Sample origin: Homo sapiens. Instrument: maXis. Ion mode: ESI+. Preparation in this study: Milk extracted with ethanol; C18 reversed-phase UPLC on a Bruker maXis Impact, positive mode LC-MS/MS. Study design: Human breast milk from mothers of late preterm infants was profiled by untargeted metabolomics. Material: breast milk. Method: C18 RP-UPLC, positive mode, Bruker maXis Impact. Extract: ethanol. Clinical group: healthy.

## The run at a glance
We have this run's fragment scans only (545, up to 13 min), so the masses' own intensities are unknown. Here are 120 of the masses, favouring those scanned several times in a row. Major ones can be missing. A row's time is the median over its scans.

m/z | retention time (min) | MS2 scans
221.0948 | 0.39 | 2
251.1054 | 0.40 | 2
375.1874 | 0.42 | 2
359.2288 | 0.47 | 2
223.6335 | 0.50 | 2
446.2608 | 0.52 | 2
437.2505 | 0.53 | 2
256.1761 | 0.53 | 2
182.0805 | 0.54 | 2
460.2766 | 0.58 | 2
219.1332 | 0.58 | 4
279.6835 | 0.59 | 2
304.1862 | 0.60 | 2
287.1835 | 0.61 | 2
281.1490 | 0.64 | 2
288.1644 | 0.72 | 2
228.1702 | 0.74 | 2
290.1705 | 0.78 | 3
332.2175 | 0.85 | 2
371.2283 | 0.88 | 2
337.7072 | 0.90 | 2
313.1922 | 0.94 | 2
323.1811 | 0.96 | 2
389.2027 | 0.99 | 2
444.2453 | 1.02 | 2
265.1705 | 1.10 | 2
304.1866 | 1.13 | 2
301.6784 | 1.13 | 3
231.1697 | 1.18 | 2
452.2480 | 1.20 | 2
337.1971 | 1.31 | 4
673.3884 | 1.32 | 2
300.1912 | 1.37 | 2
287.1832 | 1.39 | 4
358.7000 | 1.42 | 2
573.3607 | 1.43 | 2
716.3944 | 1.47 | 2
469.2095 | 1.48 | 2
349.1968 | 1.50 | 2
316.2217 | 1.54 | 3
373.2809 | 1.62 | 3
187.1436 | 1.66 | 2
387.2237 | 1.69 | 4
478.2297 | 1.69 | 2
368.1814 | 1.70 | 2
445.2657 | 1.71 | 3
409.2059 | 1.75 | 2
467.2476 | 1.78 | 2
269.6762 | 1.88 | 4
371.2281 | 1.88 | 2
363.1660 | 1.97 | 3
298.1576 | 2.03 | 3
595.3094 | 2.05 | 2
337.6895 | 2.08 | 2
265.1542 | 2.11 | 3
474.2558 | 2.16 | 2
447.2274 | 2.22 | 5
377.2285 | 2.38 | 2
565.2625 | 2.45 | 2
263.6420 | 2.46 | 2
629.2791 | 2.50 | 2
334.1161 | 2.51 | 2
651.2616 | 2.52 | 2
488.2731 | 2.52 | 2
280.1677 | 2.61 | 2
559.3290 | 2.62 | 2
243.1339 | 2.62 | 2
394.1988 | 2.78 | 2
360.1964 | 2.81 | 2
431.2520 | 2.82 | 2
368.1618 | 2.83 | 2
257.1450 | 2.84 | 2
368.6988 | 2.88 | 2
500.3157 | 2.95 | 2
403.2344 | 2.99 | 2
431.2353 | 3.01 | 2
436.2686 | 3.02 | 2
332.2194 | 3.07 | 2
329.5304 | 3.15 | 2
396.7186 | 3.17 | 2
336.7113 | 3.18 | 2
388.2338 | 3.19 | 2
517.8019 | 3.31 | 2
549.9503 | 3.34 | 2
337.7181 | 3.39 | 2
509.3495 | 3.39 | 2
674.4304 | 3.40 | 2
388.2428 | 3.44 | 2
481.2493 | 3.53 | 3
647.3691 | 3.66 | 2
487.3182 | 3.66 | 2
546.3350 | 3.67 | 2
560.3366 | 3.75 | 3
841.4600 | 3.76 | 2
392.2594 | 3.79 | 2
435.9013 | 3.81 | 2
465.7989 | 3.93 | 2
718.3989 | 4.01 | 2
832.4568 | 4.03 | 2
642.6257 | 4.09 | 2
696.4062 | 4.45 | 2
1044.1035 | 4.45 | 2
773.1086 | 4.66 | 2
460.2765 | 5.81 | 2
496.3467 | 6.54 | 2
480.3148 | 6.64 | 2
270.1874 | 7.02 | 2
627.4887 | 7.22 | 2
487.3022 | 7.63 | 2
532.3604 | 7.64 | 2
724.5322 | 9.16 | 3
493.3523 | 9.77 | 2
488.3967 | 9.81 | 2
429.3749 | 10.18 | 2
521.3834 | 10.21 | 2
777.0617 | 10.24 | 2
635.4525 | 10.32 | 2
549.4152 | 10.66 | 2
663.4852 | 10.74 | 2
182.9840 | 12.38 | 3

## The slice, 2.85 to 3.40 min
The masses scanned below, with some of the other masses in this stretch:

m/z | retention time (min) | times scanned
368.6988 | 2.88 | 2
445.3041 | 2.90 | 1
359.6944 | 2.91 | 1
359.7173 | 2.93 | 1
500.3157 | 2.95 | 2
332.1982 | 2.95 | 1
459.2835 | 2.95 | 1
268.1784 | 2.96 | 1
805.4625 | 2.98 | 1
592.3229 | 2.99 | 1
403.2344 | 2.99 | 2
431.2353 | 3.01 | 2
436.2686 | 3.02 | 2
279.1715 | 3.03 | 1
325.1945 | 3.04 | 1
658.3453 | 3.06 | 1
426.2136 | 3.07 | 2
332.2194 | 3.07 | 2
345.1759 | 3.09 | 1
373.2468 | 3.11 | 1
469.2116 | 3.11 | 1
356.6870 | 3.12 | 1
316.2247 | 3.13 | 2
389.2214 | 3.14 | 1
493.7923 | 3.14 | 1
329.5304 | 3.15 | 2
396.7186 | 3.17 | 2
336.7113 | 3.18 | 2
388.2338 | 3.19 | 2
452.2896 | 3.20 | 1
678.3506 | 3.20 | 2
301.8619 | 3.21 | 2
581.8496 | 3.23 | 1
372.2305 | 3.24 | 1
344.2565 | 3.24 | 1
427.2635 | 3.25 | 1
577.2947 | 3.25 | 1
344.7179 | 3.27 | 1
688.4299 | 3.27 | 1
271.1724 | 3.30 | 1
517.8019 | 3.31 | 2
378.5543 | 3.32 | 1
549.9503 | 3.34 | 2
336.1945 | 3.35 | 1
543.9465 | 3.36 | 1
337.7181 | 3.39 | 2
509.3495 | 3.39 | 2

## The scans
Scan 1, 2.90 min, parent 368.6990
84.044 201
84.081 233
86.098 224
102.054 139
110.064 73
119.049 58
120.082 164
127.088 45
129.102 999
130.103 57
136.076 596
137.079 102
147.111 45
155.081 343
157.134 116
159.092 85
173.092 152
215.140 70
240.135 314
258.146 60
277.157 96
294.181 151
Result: Fragments with one fitting formula: 136.076 C8H10NO+, 102.054 C4H8NO2+, 84.081 C5H10N+, 84.044 C4H6NO+. No confident formula. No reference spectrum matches.

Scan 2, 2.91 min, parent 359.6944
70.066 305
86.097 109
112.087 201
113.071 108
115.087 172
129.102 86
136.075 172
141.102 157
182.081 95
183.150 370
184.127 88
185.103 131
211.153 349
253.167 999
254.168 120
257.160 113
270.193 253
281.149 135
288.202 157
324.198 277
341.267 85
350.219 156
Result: Fragments with one fitting formula: 141.102 C7H13N2O+, 136.075 C8H10NO+, 113.071 C5H9N2O+, 86.097 C5H12N+, 70.066 C4H8N+. No confident formula. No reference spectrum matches.

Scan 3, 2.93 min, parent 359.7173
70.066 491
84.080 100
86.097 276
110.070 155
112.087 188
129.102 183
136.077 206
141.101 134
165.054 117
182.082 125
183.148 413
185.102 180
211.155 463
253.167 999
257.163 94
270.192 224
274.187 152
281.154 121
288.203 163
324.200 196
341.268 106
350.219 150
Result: Fragments with one fitting formula: 84.080 C5H10N+. No confident formula. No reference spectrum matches.

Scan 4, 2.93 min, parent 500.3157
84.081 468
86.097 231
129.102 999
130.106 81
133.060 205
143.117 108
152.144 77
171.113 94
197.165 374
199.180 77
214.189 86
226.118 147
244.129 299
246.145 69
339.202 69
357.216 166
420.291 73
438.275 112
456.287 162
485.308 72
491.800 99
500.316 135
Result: Fragments with one fitting formula: 84.081 C5H10N+. Ranked ion formulas (unconfirmed): C25H46N3O5S+, score 0.09. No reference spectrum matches.

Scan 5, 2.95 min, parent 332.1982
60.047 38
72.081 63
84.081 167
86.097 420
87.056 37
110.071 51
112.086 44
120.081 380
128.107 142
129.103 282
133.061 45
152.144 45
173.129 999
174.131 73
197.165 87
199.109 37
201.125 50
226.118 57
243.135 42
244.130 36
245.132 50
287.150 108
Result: Fragments with one fitting formula: 128.107 C7H14NO+, 120.081 C8H10N+, 86.097 C5H12N+, 84.081 C5H10N+, 72.081 C4H10N+. Ranked ion formulas (unconfirmed): C18H26N3O3+, score 0.10. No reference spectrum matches.

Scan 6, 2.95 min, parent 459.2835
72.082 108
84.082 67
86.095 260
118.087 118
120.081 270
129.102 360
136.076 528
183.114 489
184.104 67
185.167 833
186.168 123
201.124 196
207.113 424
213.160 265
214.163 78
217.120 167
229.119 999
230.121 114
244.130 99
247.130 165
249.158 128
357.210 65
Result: Fragments with one fitting formula: 120.081 C8H10N+, 86.095 C5H12N+, 72.082 C4H10N+. No confident formula. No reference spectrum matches.

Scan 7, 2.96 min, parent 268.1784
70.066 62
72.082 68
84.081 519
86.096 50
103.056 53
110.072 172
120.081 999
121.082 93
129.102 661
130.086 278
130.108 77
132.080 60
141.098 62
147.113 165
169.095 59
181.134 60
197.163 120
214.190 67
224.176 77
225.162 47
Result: Fragments with one fitting formula: 132.080 C9H10N+, 120.081 C8H10N+, 84.081 C5H10N+, 70.066 C4H8N+. No confident formula. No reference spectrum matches.

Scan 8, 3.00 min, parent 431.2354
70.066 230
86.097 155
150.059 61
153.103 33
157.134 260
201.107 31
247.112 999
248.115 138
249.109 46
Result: Ion formula probably C19H35N4O5S+. A better scan would help confirm this.

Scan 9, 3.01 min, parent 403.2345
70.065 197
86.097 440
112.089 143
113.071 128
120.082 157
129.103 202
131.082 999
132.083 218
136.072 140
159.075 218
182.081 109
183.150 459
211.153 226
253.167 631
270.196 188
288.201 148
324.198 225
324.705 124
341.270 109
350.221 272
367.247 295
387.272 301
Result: Fragments with one fitting formula: 159.075 C6H11N2O3+, 113.071 C5H9N2O+, 86.097 C5H12N+, 70.065 C4H8N+. No confident formula. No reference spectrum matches.

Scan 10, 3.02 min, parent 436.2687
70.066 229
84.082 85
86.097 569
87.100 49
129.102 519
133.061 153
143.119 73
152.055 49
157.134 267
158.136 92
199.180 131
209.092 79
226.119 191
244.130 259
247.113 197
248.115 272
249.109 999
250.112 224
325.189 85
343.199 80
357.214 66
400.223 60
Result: Fragments with one fitting formula: 86.097 C5H12N+, 70.066 C4H8N+. No confident formula. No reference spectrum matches.

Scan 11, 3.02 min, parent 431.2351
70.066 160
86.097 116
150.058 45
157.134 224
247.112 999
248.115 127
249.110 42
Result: Ion formula probably C19H35N4O5S+. A better scan would help confirm this.

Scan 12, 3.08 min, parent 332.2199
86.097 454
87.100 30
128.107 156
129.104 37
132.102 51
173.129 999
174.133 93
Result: Ion formula C15H30N3O5+; adduct and structure open.

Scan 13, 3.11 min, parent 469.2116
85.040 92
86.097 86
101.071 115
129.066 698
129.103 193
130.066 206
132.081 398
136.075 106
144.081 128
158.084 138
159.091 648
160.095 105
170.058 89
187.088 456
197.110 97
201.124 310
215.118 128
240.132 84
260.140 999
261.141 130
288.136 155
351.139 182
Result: Tentatively CC(O)C(N)C(=O)NC(Cc1c[nH]c2ccccc12)C(=O)NC(Cc1ccc(O)cc1)C(=O)O or a related isomer (C24H28N4O6, [M+H]+). Confidence 0.67. Class: Polypeptides.
Assigned peaks:
- 85.040 C3H5N2O+
- 86.097 C5H12N+
- 101.071 C4H9N2O+
- 129.066 C5H9N2O2+
- 130.066 C9H8N+
- 132.081 C9H10N+
- 136.075 C8H10NO+
- 158.084 C10H10N2+•
- 159.091 C10H11N2+
- 201.124 C12H15N3+•
- 215.118 C13H15N2O+
- 240.132 C11H18N3O3+
- 260.140 C16H20O3+•
- 288.136 C20H18NO+ (loss of C4H11N3O5)
- 351.139 C16H21N3O6+•

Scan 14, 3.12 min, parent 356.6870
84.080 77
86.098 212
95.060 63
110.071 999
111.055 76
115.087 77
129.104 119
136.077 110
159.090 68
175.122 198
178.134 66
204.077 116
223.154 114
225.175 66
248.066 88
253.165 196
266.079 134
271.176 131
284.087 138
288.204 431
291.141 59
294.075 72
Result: Fragments with one fitting formula: 115.087 C5H11N2O+, 111.055 C5H7N2O+, 95.060 C5H7N2+, 84.080 C5H10N+. No confident formula. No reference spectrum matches.

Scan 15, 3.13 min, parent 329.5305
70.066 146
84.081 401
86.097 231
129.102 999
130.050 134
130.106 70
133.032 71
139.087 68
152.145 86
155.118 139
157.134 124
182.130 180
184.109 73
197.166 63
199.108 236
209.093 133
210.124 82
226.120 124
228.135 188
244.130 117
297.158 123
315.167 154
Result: Fragments with one fitting formula: 86.097 C5H12N+, 84.081 C5H10N+. No confident formula. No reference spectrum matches.

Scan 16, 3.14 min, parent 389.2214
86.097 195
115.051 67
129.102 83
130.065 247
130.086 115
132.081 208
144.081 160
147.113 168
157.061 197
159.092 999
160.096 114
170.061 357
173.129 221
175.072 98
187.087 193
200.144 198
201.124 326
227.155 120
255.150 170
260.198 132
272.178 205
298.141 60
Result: Ion formula C20H29N4O4+; adduct and structure open.

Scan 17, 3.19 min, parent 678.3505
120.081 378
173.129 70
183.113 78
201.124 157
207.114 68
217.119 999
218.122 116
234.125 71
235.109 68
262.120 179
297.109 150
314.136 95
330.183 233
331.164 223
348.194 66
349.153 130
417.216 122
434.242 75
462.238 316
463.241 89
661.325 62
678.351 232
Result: Fragments with one fitting formula: 120.081 C8H10N+. No confident formula. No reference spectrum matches.

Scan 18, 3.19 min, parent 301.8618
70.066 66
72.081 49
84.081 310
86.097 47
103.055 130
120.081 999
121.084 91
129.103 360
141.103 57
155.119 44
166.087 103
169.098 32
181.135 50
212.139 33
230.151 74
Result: Fragments with one fitting formula: 84.081 C5H10N+, 70.066 C4H8N+. No confident formula. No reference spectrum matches.

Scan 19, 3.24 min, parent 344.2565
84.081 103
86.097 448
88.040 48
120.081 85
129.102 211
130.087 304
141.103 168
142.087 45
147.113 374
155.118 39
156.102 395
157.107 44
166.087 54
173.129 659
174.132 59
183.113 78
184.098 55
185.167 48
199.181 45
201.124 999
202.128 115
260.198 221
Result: Ion formula probably C22H34NO2+. This spectrum alone may not be enough to confirm it. Much of the strong signal is not assigned to this ion.

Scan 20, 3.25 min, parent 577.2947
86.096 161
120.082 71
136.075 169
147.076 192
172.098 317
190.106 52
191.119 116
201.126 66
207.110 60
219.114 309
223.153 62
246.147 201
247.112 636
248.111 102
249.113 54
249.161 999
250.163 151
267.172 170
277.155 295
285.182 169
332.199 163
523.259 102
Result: Losses from the precursor: 3 H2O to 523.259. Fragments with one fitting formula: 86.096 C5H12N+. No confident formula. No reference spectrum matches.

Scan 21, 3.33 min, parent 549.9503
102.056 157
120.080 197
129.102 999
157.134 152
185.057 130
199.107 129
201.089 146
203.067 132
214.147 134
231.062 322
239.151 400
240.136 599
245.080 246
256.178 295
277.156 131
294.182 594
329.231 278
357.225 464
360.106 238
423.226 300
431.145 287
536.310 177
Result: Fragments with one fitting formula: 120.080 C8H10N+. No confident formula. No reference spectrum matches.

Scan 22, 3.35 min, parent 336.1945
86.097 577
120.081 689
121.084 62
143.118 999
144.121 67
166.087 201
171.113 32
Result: Likely formula C17H25N3O4 ([M+H]+, ion C17H26N3O4+). Confidence 1.00.
Assigned peaks:
- 86.097 C5H12N+
- 120.081 C8H10N+
- 143.118 C7H15N2O+ (loss of C10H11NO3)

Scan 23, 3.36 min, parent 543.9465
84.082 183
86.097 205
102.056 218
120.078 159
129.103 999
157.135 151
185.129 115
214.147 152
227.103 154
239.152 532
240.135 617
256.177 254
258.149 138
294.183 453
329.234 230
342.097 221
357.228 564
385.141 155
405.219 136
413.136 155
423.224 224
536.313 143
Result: No confident formula. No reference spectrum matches.

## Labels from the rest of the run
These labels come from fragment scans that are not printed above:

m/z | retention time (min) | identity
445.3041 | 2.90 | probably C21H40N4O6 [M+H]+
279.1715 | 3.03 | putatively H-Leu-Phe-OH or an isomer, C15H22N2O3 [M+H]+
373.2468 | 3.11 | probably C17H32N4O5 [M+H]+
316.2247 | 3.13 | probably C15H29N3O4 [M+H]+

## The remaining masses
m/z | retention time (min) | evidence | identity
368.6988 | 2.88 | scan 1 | unknown
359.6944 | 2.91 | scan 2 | unknown
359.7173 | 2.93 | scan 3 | unknown
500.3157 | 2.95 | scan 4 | unknown
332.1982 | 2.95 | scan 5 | unknown
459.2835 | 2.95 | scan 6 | unknown
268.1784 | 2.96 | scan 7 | unknown
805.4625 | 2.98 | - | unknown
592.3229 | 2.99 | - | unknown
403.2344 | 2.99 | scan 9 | unknown
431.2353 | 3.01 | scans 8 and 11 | tentatively C19H35N4O5S+
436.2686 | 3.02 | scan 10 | unknown
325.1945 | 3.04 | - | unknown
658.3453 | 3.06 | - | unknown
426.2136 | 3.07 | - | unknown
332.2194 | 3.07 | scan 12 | probably C15H30N3O5+
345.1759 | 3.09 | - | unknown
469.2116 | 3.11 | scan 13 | tentatively CC(O)C(N)C(=O)NC(Cc1c[nH]c2ccccc12)C(=O)NC(Cc1ccc(O)cc1)C(=O)O or an isomer, C24H28N4O6 [M+H]+
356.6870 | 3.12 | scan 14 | unknown
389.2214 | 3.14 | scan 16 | probably C20H29N4O4+
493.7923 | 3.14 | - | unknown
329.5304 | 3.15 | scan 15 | unknown
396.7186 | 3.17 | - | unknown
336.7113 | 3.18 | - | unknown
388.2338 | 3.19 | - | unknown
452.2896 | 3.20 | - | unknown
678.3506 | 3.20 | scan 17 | unknown
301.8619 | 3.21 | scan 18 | unknown
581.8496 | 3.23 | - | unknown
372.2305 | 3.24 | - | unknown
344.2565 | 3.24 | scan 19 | tentatively C22H34NO2+ (the spectrum may be mixed)
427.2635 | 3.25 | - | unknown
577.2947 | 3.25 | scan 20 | unknown
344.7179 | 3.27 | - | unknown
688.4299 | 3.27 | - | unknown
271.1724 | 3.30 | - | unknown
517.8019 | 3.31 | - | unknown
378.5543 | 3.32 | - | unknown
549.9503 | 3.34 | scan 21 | unknown
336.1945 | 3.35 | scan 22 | probably C17H25N3O4 [M+H]+
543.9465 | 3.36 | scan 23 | unknown
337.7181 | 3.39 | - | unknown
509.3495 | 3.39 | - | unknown